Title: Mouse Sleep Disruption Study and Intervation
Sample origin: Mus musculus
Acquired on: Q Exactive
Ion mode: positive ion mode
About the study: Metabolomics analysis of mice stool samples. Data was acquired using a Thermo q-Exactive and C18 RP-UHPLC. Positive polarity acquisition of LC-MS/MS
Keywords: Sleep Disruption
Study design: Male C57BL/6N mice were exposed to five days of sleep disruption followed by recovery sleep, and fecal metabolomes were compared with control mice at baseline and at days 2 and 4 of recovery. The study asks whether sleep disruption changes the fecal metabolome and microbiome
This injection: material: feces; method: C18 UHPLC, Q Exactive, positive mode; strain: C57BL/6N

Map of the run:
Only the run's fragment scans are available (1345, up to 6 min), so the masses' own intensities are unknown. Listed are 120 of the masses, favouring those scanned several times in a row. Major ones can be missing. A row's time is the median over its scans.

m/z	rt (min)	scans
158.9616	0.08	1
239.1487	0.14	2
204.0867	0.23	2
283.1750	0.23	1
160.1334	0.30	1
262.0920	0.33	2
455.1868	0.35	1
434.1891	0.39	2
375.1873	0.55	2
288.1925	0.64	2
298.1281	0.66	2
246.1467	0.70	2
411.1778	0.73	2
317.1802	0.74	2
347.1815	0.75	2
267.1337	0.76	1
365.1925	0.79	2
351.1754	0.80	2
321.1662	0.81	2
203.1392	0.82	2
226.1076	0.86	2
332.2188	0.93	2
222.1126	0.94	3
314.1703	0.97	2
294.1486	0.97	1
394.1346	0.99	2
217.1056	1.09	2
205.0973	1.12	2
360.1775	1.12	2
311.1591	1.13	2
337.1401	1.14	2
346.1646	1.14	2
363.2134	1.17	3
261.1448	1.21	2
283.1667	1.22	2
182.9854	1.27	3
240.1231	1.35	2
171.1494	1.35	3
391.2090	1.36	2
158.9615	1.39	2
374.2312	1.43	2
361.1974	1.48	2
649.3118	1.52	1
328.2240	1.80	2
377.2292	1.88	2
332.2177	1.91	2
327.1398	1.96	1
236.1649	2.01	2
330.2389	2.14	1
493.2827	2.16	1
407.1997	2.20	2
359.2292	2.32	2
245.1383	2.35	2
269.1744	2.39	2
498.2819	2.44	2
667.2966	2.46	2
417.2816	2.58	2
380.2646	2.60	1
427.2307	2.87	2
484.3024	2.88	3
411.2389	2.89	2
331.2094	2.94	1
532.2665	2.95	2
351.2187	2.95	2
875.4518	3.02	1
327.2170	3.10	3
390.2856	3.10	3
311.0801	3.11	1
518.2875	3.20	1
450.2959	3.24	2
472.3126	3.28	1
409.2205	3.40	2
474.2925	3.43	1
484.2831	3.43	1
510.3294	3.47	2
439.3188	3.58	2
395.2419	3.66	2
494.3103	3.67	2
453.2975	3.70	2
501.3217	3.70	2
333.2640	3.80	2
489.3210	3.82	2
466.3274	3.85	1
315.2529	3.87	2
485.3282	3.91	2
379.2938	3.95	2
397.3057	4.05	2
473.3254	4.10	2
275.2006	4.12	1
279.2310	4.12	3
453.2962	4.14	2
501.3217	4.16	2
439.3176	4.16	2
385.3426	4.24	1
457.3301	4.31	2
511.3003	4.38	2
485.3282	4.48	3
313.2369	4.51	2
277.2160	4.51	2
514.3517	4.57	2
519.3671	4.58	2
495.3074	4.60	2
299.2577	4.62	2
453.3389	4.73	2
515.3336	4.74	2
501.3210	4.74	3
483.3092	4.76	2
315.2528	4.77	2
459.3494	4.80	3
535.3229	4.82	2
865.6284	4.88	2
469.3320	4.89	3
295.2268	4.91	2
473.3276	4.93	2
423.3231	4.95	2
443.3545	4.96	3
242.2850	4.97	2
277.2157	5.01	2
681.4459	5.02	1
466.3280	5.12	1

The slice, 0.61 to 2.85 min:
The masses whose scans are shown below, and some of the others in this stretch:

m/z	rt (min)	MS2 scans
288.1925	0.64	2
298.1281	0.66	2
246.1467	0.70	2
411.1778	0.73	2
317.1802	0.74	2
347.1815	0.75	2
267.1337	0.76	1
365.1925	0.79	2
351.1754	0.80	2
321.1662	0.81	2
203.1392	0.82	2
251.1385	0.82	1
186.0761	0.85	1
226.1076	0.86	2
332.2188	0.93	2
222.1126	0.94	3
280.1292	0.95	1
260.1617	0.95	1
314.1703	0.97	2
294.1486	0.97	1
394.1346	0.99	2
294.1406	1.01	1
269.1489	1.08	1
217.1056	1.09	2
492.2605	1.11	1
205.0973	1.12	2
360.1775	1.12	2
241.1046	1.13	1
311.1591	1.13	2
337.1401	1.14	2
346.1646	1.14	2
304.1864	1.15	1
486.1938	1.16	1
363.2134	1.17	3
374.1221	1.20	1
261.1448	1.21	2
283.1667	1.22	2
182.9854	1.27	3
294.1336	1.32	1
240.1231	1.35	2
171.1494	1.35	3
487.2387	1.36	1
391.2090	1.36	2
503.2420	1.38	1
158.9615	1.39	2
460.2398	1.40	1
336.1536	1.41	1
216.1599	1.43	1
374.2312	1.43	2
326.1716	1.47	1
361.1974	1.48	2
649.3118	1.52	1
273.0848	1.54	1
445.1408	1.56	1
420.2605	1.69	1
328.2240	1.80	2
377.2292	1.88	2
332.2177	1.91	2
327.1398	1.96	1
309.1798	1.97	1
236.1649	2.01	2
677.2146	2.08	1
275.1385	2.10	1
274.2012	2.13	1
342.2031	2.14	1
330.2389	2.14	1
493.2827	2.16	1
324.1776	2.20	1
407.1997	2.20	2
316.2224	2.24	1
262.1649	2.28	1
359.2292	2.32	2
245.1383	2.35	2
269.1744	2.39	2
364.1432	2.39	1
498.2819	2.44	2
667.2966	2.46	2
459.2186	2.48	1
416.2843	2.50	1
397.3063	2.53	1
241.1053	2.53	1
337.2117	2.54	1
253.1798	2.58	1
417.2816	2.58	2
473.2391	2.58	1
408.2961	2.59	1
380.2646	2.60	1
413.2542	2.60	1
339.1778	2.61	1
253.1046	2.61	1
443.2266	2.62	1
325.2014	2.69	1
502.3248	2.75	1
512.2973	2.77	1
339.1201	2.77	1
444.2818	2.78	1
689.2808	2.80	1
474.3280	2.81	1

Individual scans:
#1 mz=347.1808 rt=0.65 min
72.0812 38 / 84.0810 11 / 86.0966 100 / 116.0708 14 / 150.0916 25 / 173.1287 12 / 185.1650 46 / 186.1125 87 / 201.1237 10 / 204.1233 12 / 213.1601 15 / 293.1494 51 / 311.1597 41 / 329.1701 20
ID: Ion C15H27N2O7+, likely [M+H]+ of C15H26N2O7; structure open. Likely class: Carboxylic acids and derivatives.
Fragment ions:
329.1701: C15H25N2O6+ loss of H2O
311.1597: C15H23N2O5+ loss of 2 H2O
293.1494: C15H21N2O4+ loss of 3 H2O
213.1601: C11H21N2O2+
204.1233: C9H18NO4+
201.1237: C9H17N2O3+
186.1125: C9H16NO3+
185.1650: C10H21N2O+
173.1287: C8H17N2O2+
150.0916: C9H12NO+
116.0708: C5H10NO2+
86.0966: C5H12N+
84.0810: C5H10N+
72.0812: C4H10N+

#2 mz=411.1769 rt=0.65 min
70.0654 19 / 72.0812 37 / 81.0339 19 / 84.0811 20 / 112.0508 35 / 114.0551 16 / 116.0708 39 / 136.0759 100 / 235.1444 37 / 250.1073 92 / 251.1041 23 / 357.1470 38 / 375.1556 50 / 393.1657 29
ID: Ion C19H27N2O8+, likely [M+H]+ of C19H26N2O8; structure open.
Fragment ions:
393.1657: C19H25N2O7+ loss of H2O
375.1556: C19H23N2O6+ loss of 2 H2O
357.1470: C19H21N2O5+ loss of 3 H2O
251.1041: C12H15N2O4+
250.1073: C13H16NO4+
235.1444: C13H19N2O2+
136.0759: C8H10NO+
116.0708: C5H10NO2+
114.0551: C5H8NO2+
84.0811: C5H10N+
81.0339: C5H5O+
72.0812: C4H10N+
70.0654: C4H8N+
Structure candidates for C19H26N2O8 [M+H]+, most likely first:
O=C(O)C1CCCN1C(=O)C(Cc1ccc(O)cc1)NCC1(O)OCC(O)C1O (in silico) 0.17
other 0.83

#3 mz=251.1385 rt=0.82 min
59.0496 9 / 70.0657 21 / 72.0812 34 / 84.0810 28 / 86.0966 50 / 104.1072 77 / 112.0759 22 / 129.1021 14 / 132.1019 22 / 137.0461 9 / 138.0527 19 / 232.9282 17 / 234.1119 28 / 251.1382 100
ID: Best ion formula, uncertain: C13H19N2O3+. Another ion of the same compound would help confirm this.
Fragment ions:
251.1382: C13H19N2O3+ (precursor)
234.1119: C13H16NO3+ loss of NH3
132.1019: C6H14NO2+
129.1021: C6H13N2O+
112.0759: C6H10NO+
104.1072: C5H14NO+
86.0966: C5H12N+
84.0810: C5H10N+
72.0812: C4H10N+
70.0657: C4H8N+
59.0496: C3H7O+

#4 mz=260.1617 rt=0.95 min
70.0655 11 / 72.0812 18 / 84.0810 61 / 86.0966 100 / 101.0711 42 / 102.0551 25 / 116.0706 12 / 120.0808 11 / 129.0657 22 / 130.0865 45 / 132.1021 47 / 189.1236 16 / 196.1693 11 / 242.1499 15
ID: Ion C11H22N3O4+, likely [M+H]+ of C11H21N3O4; structure open. Likely class: Carboxylic acids and derivatives.
Fragment ions:
242.1499: C11H20N3O3+ loss of H2O
189.1236: C8H17N2O3+ loss of C3H5NO
132.1021: C6H14NO2+
130.0865: C6H12NO2+
129.0657: C5H9N2O2+
120.0808: C8H10N+
116.0706: C5H10NO2+
102.0551: C4H8NO2+
101.0711: C4H9N2O+
86.0966: C5H12N+
84.0810: C5H10N+
72.0812: C4H10N+
70.0655: C4H8N+

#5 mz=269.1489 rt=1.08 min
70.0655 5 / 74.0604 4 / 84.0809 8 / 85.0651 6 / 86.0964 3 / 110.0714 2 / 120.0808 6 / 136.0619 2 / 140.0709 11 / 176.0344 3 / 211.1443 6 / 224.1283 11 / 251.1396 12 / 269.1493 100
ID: Precursor ion composition C13H21N2O4+; no structure assigned.
Fragment ions:
269.1493: C13H21N2O4+ (precursor)
251.1396: C13H19N2O3+ loss of H2O
224.1283: C12H18NO3+ loss of CH3NO
211.1443: C11H19N2O2+ loss of C2H2O2
140.0709: C7H10NO2+
120.0808: C8H10N+
86.0964: C5H12N+
85.0651: C5H9O+
84.0809: C5H10N+
74.0604: C3H8NO+
70.0655: C4H8N+

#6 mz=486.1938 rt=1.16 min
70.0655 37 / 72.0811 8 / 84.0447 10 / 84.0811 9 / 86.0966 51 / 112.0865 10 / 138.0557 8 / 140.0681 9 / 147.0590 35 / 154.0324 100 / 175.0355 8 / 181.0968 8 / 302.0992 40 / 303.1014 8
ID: Small ions: 138.0557 C7H8NO2+, 112.0865 C5H10N3+, 86.0966 C5H12N+, 84.0811 C5H10N+, 84.0447 C4H6NO+, 72.0811 C4H10N+, 70.0655 C4H8N+. Commonly read as 86.0966 (leucine or isoleucine immonium), 70.0655 (proline immonium), though other structures fit.

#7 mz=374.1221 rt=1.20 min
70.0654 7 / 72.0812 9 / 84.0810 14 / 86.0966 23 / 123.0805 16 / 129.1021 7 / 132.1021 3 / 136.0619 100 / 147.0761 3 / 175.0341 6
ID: Small ions: 86.0966 C5H12N+, 84.0810 C5H10N+, 72.0812 C4H10N+, 70.0654 C4H8N+. Commonly read as 86.0966 (leucine or isoleucine immonium), though other structures fit.

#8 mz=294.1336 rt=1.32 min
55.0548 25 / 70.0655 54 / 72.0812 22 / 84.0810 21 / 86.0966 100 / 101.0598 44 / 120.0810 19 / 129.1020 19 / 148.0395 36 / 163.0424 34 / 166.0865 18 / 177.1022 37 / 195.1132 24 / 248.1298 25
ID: Best ion formula, uncertain: C15H20NO5+. Likely class: Carboxylic acids and derivatives.
Fragment ions:
248.1298: C14H18NO3+ loss of CH2O2
166.0865: C9H12NO2+
148.0395: C8H6NO2+
120.0810: C8H10N+
101.0598: C5H9O2+
86.0966: C5H12N+
84.0810: C5H10N+
72.0812: C4H10N+
70.0655: C4H8N+
55.0548: C4H7+

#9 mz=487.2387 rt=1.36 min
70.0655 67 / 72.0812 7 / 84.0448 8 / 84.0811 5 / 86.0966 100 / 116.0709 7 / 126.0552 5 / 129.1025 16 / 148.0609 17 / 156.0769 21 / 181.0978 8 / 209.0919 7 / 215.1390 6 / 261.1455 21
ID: The ion is C21H35N4O9+.
Fragment ions:
261.1455: C11H21N2O5+
215.1390: C10H19N2O3+
209.0919: C10H13N2O3+
181.0978: C9H13N2O2+
156.0769: C6H10N3O2+
148.0609: C5H10NO4+
129.1025: C6H13N2O+
126.0552: C6H8NO2+
116.0709: C5H10NO2+
86.0966: C5H12N+
84.0811: C5H10N+
84.0448: C4H6NO+
72.0812: C4H10N+
70.0655: C4H8N+

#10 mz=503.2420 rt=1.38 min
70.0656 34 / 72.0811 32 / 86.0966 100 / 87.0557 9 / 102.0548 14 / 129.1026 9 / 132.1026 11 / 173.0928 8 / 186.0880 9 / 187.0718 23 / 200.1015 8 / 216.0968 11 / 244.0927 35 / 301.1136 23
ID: Ion C20H35N6O9+, likely [M+H]+ of C20H34N6O9; structure open.
Fragment ions:
301.1136: C11H17N4O6+
244.0927: C9H14N3O5+
216.0968: C6H12N6O3+•
186.0880: C7H12N3O3+
173.0928: C7H13N2O3+
132.1026: C6H14NO2+
129.1026: C6H13N2O+
102.0548: C4H8NO2+
87.0557: C3H7N2O+
86.0966: C5H12N+
72.0811: C4H10N+
70.0656: C4H8N+

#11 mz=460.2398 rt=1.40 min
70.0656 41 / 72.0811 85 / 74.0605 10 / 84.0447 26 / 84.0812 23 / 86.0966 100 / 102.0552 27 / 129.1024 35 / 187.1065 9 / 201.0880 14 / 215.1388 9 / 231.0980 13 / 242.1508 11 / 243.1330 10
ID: Ion C19H34N5O8+, likely [M+H]+ of C19H33N5O8; structure open.
Fragment ions:
242.1508: C11H20N3O3+
231.0980: C9H15N2O5+
215.1388: C10H19N2O3+
201.0880: C8H13N2O4+
129.1024: C6H13N2O+
102.0552: C4H8NO2+
86.0966: C5H12N+
84.0812: C5H10N+
84.0447: C4H6NO+
74.0605: C3H8NO+
72.0811: C4H10N+
70.0656: C4H8N+

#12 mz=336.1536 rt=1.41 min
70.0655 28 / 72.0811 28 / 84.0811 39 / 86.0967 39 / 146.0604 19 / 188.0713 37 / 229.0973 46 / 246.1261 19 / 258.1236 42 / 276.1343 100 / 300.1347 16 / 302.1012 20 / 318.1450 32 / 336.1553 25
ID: Best ion formula, uncertain: C16H22N3O5+. This scan alone may not settle the call.
Fragment ions:
336.1553: C16H22N3O5+ (precursor)
318.1450: C16H20N3O4+ loss of H2O
300.1347: C16H18N3O3+ loss of 2 H2O
276.1343: C14H18N3O3+ loss of C2H4O2
258.1236: C14H16N3O2+ loss of C2H6O3
246.1261: C15H18O3+•
229.0973: C13H13N2O2+
188.0713: C11H10NO2+
146.0604: C9H8NO+
86.0967: C5H12N+
84.0811: C5H10N+
72.0811: C4H10N+
70.0655: C4H8N+

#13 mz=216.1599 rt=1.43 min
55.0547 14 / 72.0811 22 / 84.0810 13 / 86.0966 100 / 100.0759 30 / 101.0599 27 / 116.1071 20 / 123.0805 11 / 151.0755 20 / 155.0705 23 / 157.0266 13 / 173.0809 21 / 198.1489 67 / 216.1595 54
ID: The ion is C11H22NO3+.
Fragment ions:
216.1595: C11H22NO3+ (precursor)
198.1489: C11H20NO2+ loss of H2O
123.0805: C8H11O+
116.1071: C6H14NO+
101.0599: C5H9O2+
100.0759: C5H10NO+
86.0966: C5H12N+
84.0810: C5H10N+
72.0811: C4H10N+
55.0547: C4H7+
Structure candidates for C11H21NO3 [M+H]+, most likely first:
Ethyl 3-(N-butylacetamido)propionate, CCCCN(CCC(=O)OCC)C(C)=O 0.26
other 0.74

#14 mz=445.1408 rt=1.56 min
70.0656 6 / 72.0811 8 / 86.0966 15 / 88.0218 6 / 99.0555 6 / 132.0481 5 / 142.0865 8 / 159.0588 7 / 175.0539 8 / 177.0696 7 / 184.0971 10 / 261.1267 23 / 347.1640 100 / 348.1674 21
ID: Ion C15H30N2O9PS+, likely [M+H]+ of C15H29N2O9PS; structure open. Likely class: Carboxylic acids and derivatives.
Fragment ions:
347.1640: C15H27N2O5S+ loss of H3PO4
184.0971: C9H14NO3+
159.0588: C6H11N2OS+
142.0865: C7H12NO2+
132.0481: C5H10NOS+
99.0555: C4H7N2O+
88.0218: C3H6NS+
86.0966: C5H12N+
72.0811: C4H10N+
70.0656: C4H8N+

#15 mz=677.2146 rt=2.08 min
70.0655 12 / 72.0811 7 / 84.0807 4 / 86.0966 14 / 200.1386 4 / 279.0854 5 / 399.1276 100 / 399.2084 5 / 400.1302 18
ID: Small ions: 86.0966 C5H12N+, 72.0811 C4H10N+, 70.0655 C4H8N+.

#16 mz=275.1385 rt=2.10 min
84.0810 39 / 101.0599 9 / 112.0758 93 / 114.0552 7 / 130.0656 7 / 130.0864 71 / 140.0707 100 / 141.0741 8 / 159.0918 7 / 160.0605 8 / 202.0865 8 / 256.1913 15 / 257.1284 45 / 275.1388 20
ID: Ion C15H19N2O3+, likely [M+H]+ of C15H18N2O3; structure open.
Fragment ions:
275.1388: C15H19N2O3+ (precursor)
257.1284: C15H17N2O2+ loss of H2O
202.0865: C12H12NO2+ loss of C3H7NO
159.0918: C10H11N2+
140.0707: C7H10NO2+
130.0864: C6H12NO2+
130.0656: C9H8N+
114.0552: C5H8NO2+
112.0758: C6H10NO+
101.0599: C5H9O2+
84.0810: C5H10N+
Structure candidates for C15H18N2O3 [M+H]+, most likely first:
O=C(O)CCCCNCC(=O)c1c[nH]c2ccccc12 (in silico) 0.10
other 0.90

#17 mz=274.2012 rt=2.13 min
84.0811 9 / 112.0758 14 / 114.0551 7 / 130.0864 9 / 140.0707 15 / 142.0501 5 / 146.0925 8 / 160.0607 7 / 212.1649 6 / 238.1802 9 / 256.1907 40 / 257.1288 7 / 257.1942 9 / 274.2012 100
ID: Ion C14H28NO4+, likely [M+H]+ of C14H27NO4; structure open.
Fragment ions:
274.2012: C14H28NO4+ (precursor)
256.1907: C14H26NO3+ loss of H2O
238.1802: C14H24NO2+ loss of 2 H2O
212.1649: C12H22NO2+ loss of C2H6O2
160.0607: C6H10NO4+
142.0501: C6H8NO3+
140.0707: C7H10NO2+
130.0864: C6H12NO2+
114.0551: C5H8NO2+
112.0758: C6H10NO+
84.0811: C5H10N+

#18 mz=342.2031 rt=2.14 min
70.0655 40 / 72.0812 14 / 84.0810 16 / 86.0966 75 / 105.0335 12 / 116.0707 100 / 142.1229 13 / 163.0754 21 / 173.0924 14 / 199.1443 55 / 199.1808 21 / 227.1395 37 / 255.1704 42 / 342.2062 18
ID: Ion C16H28N3O5+, likely [M+H]+ of C16H27N3O5; structure open.
Fragment ions:
342.2062: C16H28N3O5+ (precursor)
255.1704: C13H23N2O3+ loss of C3H5NO2
227.1395: C11H19N2O3+
199.1808: C11H23N2O+
199.1443: C10H19N2O2+
173.0924: C7H13N2O3+
163.0754: C10H11O2+
142.1229: C8H16NO+
116.0707: C5H10NO2+
105.0335: C7H5O+
86.0966: C5H12N+
84.0810: C5H10N+
72.0812: C4H10N+
70.0655: C4H8N+

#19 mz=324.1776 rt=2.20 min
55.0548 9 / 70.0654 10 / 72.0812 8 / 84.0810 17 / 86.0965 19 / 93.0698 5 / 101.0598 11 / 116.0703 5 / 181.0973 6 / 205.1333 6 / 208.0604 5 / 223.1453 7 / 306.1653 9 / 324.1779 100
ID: Ion C15H27NNaO5+, likely [M+Na]+ of C15H27NO5; structure open. Another ion of the same compound would help confirm this.
Fragment ions:
324.1779: C15H27NNaO5+ (precursor)
116.0703: C5H10NO2+
101.0598: C5H9O2+
93.0698: C7H9+
86.0965: C5H12N+
84.0810: C5H10N+
72.0812: C4H10N+
70.0654: C4H8N+
55.0548: C4H7+

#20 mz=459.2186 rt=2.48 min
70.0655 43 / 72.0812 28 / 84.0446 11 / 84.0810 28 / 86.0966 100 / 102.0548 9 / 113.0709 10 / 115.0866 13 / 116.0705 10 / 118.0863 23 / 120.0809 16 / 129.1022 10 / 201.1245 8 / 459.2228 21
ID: Small ions: 120.0809 C8H10N+, 118.0863 C5H12NO2+, 116.0705 C5H10NO2+, 115.0866 C5H11N2O+, 113.0709 C5H9N2O+, 102.0548 C4H8NO2+, 86.0966 C5H12N+, 84.0810 C5H10N+, 84.0446 C4H6NO+, 72.0812 C4H10N+, 70.0655 C4H8N+. Commonly read as 120.0809 (phenylalanine immonium), 86.0966 (leucine or isoleucine immonium), 84.0810 (lysine or pipecolate immonium), though other structures fit. Tentative formulas, best first: C17H35N2O12+, score 0.38.

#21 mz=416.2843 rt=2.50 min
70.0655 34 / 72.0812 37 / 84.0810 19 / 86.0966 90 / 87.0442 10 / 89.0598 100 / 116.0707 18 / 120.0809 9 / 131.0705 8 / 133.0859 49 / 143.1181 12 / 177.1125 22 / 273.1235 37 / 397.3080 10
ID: Small ions: 120.0809 C8H10N+, 116.0707 C5H10NO2+, 89.0598 C4H9O2+, 87.0442 C4H7O2+, 86.0966 C5H12N+, 84.0810 C5H10N+, 72.0812 C4H10N+, 70.0655 C4H8N+. Commonly read as 89.0598 (polyethylene glycol unit), 86.0966 (leucine or isoleucine immonium), 84.0810 (lysine or pipecolate immonium), though other structures fit.

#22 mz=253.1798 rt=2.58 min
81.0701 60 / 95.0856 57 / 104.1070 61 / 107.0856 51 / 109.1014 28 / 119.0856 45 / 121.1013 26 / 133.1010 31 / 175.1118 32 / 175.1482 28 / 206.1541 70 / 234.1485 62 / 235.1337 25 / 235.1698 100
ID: Precursor loses H2O to 235.1698. Small ions: 133.1010 C10H13+, 119.0856 C9H11+, 109.1014 C8H13+, 107.0856 C8H11+, 104.1070 C5H14NO+, 95.0856 C7H11+, 81.0701 C6H9+. Commonly read as 104.1070 (choline), though other structures fit.

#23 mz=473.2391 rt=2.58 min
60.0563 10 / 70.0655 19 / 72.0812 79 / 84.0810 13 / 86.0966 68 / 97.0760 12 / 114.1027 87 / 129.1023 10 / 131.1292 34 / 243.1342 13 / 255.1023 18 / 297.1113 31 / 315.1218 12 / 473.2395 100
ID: Ion C24H33N4O6+, likely [M+H]+ of C24H32N4O6; structure open. This scan alone may not settle the call.
Fragment ions:
473.2395: C24H33N4O6+ (precursor)
255.1023: C16H15O3+
243.1342: C11H19N2O4+
131.1292: C5H15N4+
129.1023: C6H13N2O+
114.1027: C5H12N3+
97.0760: C5H9N2+
86.0966: C5H12N+
84.0810: C5H10N+
72.0812: C4H10N+
70.0655: C4H8N+

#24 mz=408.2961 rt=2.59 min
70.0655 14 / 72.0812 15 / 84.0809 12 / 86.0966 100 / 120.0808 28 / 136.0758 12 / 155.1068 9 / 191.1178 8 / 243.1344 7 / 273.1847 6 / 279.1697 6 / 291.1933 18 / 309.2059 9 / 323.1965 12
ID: Small ions: 120.0808 C8H10N+, 86.0966 C5H12N+, 84.0809 C5H10N+, 72.0812 C4H10N+, 70.0655 C4H8N+. Commonly read as 120.0808 (phenylalanine immonium), 86.0966 (leucine or isoleucine immonium), though other structures fit. Tentative formulas, best first: C20H42NO7+, score 0.26.

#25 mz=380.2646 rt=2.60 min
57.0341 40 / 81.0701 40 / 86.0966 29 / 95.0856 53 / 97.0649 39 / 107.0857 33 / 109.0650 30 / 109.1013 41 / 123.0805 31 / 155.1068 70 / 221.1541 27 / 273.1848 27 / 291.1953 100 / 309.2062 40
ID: Best ion formula, uncertain: C18H38NO7+.
Fragment ions:
309.2062: C18H29O4+
291.1953: C18H27O3+
155.1068: C9H15O2+
123.0805: C8H11O+
109.1013: C8H13+
109.0650: C7H9O+
107.0857: C8H11+
97.0649: C6H9O+
95.0856: C7H11+
81.0701: C6H9+
57.0341: C3H5O+

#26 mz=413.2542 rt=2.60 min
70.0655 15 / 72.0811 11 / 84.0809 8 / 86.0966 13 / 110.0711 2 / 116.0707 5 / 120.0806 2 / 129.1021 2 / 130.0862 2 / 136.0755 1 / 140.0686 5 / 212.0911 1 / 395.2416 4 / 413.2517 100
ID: Small ions: 120.0806 C8H10N+, 116.0707 C5H10NO2+, 110.0711 C5H8N3+, 86.0966 C5H12N+, 84.0809 C5H10N+, 72.0811 C4H10N+, 70.0655 C4H8N+. Commonly read as 86.0966 (leucine or isoleucine immonium), 84.0809 (lysine or pipecolate immonium), 70.0655 (proline immonium), though other structures fit. Tentative formulas, best first: C23H33N4O3+, score 0.42.

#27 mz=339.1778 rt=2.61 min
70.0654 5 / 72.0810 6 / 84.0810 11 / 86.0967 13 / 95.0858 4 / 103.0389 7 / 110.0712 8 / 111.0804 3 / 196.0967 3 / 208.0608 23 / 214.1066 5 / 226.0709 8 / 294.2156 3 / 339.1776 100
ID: Small ions: 110.0712 C5H8N3+, 103.0389 C4H7O3+, 95.0858 C7H11+, 86.0967 C5H12N+, 84.0810 C5H10N+, 72.0810 C4H10N+, 70.0654 C4H8N+. Commonly read as 110.0712 (histidine immonium), 86.0967 (leucine or isoleucine immonium), 84.0810 (lysine or pipecolate immonium), though other structures fit. Tentative formulas, best first: C14H23N6O4+, score 0.10.

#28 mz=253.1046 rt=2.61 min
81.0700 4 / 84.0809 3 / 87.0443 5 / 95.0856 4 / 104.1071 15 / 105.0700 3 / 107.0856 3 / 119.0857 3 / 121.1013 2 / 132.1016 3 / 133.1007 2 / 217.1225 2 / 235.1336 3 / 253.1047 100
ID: Small ions: 107.0856 C8H11+, 104.1071 C5H14NO+, 95.0856 C7H11+, 87.0443 C4H7O2+, 84.0809 C5H10N+, 81.0700 C6H9+. Commonly read as 104.1071 (choline), 84.0809 (lysine or pipecolate immonium), though other structures fit.

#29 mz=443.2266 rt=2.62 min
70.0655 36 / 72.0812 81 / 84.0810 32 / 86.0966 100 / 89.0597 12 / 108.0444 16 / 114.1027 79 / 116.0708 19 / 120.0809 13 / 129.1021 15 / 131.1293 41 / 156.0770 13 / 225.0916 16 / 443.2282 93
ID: Small ions: 131.1293 C5H15N4+, 120.0809 C8H10N+, 116.0708 C5H10NO2+, 89.0597 C4H9O2+, 86.0966 C5H12N+, 84.0810 C5H10N+, 72.0812 C4H10N+, 70.0655 C4H8N+. Commonly read as 86.0966 (leucine or isoleucine immonium), 84.0810 (lysine or pipecolate immonium), 70.0655 (proline immonium), though other structures fit.

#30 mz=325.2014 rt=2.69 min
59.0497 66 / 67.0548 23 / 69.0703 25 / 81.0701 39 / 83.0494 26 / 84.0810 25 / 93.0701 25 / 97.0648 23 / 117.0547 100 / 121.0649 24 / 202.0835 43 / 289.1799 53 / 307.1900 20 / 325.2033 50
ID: The ion is best explained as C18H29O5+.
Fragment ions:
325.2033: C18H29O5+ (precursor)
307.1900: C18H27O4+ loss of H2O
289.1799: C18H25O3+ loss of 2 H2O
121.0649: C8H9O+
117.0547: C5H9O3+
97.0648: C6H9O+
93.0701: C7H9+
83.0494: C5H7O+
81.0701: C6H9+
69.0703: C5H9+
67.0548: C5H7+
59.0497: C3H7O+

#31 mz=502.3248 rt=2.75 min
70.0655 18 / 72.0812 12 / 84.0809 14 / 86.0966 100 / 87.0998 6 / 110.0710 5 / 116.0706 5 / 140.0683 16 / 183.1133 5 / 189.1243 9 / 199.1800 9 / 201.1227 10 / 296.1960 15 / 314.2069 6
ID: Ion C23H44N5O7+, likely [M+H]+ of C23H43N5O7; structure open.
Fragment ions:
314.2069: C15H28N3O4+
296.1960: C15H26N3O3+
201.1227: C9H17N2O3+
199.1800: C11H23N2O+
189.1243: C8H17N2O3+
183.1133: C9H15N2O2+
116.0706: C5H10NO2+
110.0710: C5H8N3+
86.0966: C5H12N+
84.0809: C5H10N+
72.0812: C4H10N+
70.0655: C4H8N+

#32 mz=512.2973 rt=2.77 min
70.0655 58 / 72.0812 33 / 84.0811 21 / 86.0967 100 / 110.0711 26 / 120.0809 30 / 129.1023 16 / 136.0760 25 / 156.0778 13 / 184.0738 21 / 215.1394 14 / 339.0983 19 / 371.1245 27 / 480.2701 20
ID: Precursor loses CH4O to 480.2701. Small ions: 136.0760 C8H10NO+, 120.0809 C8H10N+, 110.0711 C5H8N3+, 86.0967 C5H12N+, 84.0811 C5H10N+, 72.0812 C4H10N+, 70.0655 C4H8N+. Commonly read as 136.0760 (tyrosine immonium), 120.0809 (phenylalanine immonium), 110.0711 (histidine immonium), though other structures fit. Tentative formulas, best first: C25H42N3O8+, score 0.15.

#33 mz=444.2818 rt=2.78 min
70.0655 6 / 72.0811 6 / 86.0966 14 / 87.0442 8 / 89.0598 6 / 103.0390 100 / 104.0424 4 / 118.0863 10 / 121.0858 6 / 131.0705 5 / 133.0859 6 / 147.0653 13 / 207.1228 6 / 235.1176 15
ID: Ion C19H42NO10+, likely [M+NH4]+ of C19H38O10; structure open.
Fragment ions:
235.1176: C10H19O6+
207.1228: C9H19O5+
147.0653: C6H11O4+
133.0859: C6H13O3+
131.0705: C6H11O3+
103.0390: C4H7O3+
89.0598: C4H9O2+
87.0442: C4H7O2+
Structure candidates for C19H38O10 [M+NH4]+, most likely first:
CC(C)(C)OC(=O)COCCOCCOCCOCCOCCOCCOCO (in silico) 0.04
CC(C)OCCOCCOCCOCCOCCOCCOCCOCC(=O)O 0.04
CCOC(=O)COCCOCCOCCOCCOCCOCCOCCOC 0.03
other 0.89

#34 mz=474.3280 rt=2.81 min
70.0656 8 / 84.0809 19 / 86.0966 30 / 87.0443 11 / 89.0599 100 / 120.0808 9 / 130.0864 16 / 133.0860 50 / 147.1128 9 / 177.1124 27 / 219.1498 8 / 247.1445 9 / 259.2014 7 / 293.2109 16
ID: The ion is C21H48NO10+. Likely class: Organooxygen compounds.
Fragment ions:
177.1124: C8H17O4+
133.0860: C6H13O3+
89.0599: C4H9O2+
87.0443: C4H7O2+

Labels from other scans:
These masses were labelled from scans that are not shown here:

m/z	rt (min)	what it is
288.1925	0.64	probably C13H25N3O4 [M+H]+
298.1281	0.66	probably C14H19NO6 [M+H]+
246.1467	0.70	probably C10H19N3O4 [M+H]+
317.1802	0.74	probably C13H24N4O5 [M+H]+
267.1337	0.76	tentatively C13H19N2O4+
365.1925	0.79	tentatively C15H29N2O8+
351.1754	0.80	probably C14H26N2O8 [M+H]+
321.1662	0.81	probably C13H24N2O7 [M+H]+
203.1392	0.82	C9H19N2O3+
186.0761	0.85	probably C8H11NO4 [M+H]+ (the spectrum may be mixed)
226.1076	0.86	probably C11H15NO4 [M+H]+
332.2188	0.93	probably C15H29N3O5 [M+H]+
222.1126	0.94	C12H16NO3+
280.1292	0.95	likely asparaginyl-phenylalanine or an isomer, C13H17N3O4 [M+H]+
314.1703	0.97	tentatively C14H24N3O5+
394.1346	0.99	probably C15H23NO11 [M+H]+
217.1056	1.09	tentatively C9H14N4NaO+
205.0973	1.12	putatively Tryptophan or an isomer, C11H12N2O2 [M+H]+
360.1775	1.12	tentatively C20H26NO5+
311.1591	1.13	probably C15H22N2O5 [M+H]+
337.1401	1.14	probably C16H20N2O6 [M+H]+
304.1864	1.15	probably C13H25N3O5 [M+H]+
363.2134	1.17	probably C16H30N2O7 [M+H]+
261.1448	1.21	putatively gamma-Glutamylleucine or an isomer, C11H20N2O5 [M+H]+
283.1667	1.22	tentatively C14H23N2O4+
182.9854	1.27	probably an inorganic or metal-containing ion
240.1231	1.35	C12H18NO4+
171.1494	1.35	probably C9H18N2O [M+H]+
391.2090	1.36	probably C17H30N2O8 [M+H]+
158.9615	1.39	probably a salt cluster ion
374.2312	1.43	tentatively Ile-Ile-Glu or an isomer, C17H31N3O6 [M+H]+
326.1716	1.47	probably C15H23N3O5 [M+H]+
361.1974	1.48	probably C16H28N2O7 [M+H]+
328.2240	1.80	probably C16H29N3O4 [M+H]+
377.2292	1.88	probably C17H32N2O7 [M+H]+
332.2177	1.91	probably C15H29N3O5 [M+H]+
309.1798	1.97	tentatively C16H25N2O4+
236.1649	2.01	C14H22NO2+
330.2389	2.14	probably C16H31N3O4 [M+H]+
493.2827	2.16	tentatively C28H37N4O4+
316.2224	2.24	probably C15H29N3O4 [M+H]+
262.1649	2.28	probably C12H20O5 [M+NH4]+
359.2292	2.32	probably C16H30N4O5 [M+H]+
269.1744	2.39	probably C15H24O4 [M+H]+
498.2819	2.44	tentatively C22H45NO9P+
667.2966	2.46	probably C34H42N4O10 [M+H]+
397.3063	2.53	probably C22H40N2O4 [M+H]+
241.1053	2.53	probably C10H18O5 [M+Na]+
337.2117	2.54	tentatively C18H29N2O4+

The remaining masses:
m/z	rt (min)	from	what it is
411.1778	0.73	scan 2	probably C19H26N2O8 [M+H]+
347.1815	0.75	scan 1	probably C15H26N2O7 [M+H]+
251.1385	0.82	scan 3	tentatively C13H19N2O3+
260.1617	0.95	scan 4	probably C11H21N3O4 [M+H]+
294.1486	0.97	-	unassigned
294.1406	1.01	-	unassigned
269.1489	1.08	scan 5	C13H21N2O4+
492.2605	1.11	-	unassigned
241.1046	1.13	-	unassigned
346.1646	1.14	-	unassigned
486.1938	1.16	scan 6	unassigned
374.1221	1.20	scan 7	unassigned
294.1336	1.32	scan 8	tentatively C15H20NO5+
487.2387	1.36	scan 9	C21H35N4O9+
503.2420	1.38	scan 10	probably C20H34N6O9 [M+H]+
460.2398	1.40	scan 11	probably C19H33N5O8 [M+H]+
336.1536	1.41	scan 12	tentatively C16H22N3O5+
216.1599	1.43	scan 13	C11H22NO3+
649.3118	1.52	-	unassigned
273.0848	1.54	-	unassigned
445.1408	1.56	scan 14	probably C15H29N2O9PS [M+H]+
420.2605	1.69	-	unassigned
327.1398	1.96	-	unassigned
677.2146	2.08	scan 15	unassigned
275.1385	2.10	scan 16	probably C15H18N2O3 [M+H]+
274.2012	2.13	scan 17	probably C14H27NO4 [M+H]+
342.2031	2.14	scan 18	probably C16H27N3O5 [M+H]+
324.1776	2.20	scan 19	probably C15H27NO5 [M+Na]+
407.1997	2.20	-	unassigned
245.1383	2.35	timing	probably [M+H]+ of the molecule that gives 262.1649 (C12H20O5)
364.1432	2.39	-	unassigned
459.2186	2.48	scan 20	unassigned
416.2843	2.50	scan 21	unassigned
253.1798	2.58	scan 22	unassigned
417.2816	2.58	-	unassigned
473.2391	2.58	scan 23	probably C24H32N4O6 [M+H]+
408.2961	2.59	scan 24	unassigned
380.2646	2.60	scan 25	tentatively C18H38NO7+
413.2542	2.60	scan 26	unassigned
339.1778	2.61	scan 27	unassigned
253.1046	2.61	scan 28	unassigned
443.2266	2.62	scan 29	unassigned
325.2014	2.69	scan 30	C18H29O5+
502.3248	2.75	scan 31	probably C23H43N5O7 [M+H]+
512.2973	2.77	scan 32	unassigned
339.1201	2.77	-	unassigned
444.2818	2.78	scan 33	probably C19H38O10 [M+NH4]+
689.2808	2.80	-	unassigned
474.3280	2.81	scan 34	C21H48NO10+

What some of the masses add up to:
- At 2.28 min, 2 masses probably come from one molecule, C12H20O5: 262.1649 [M+NH4]+ and 245.1383 [M+H]+.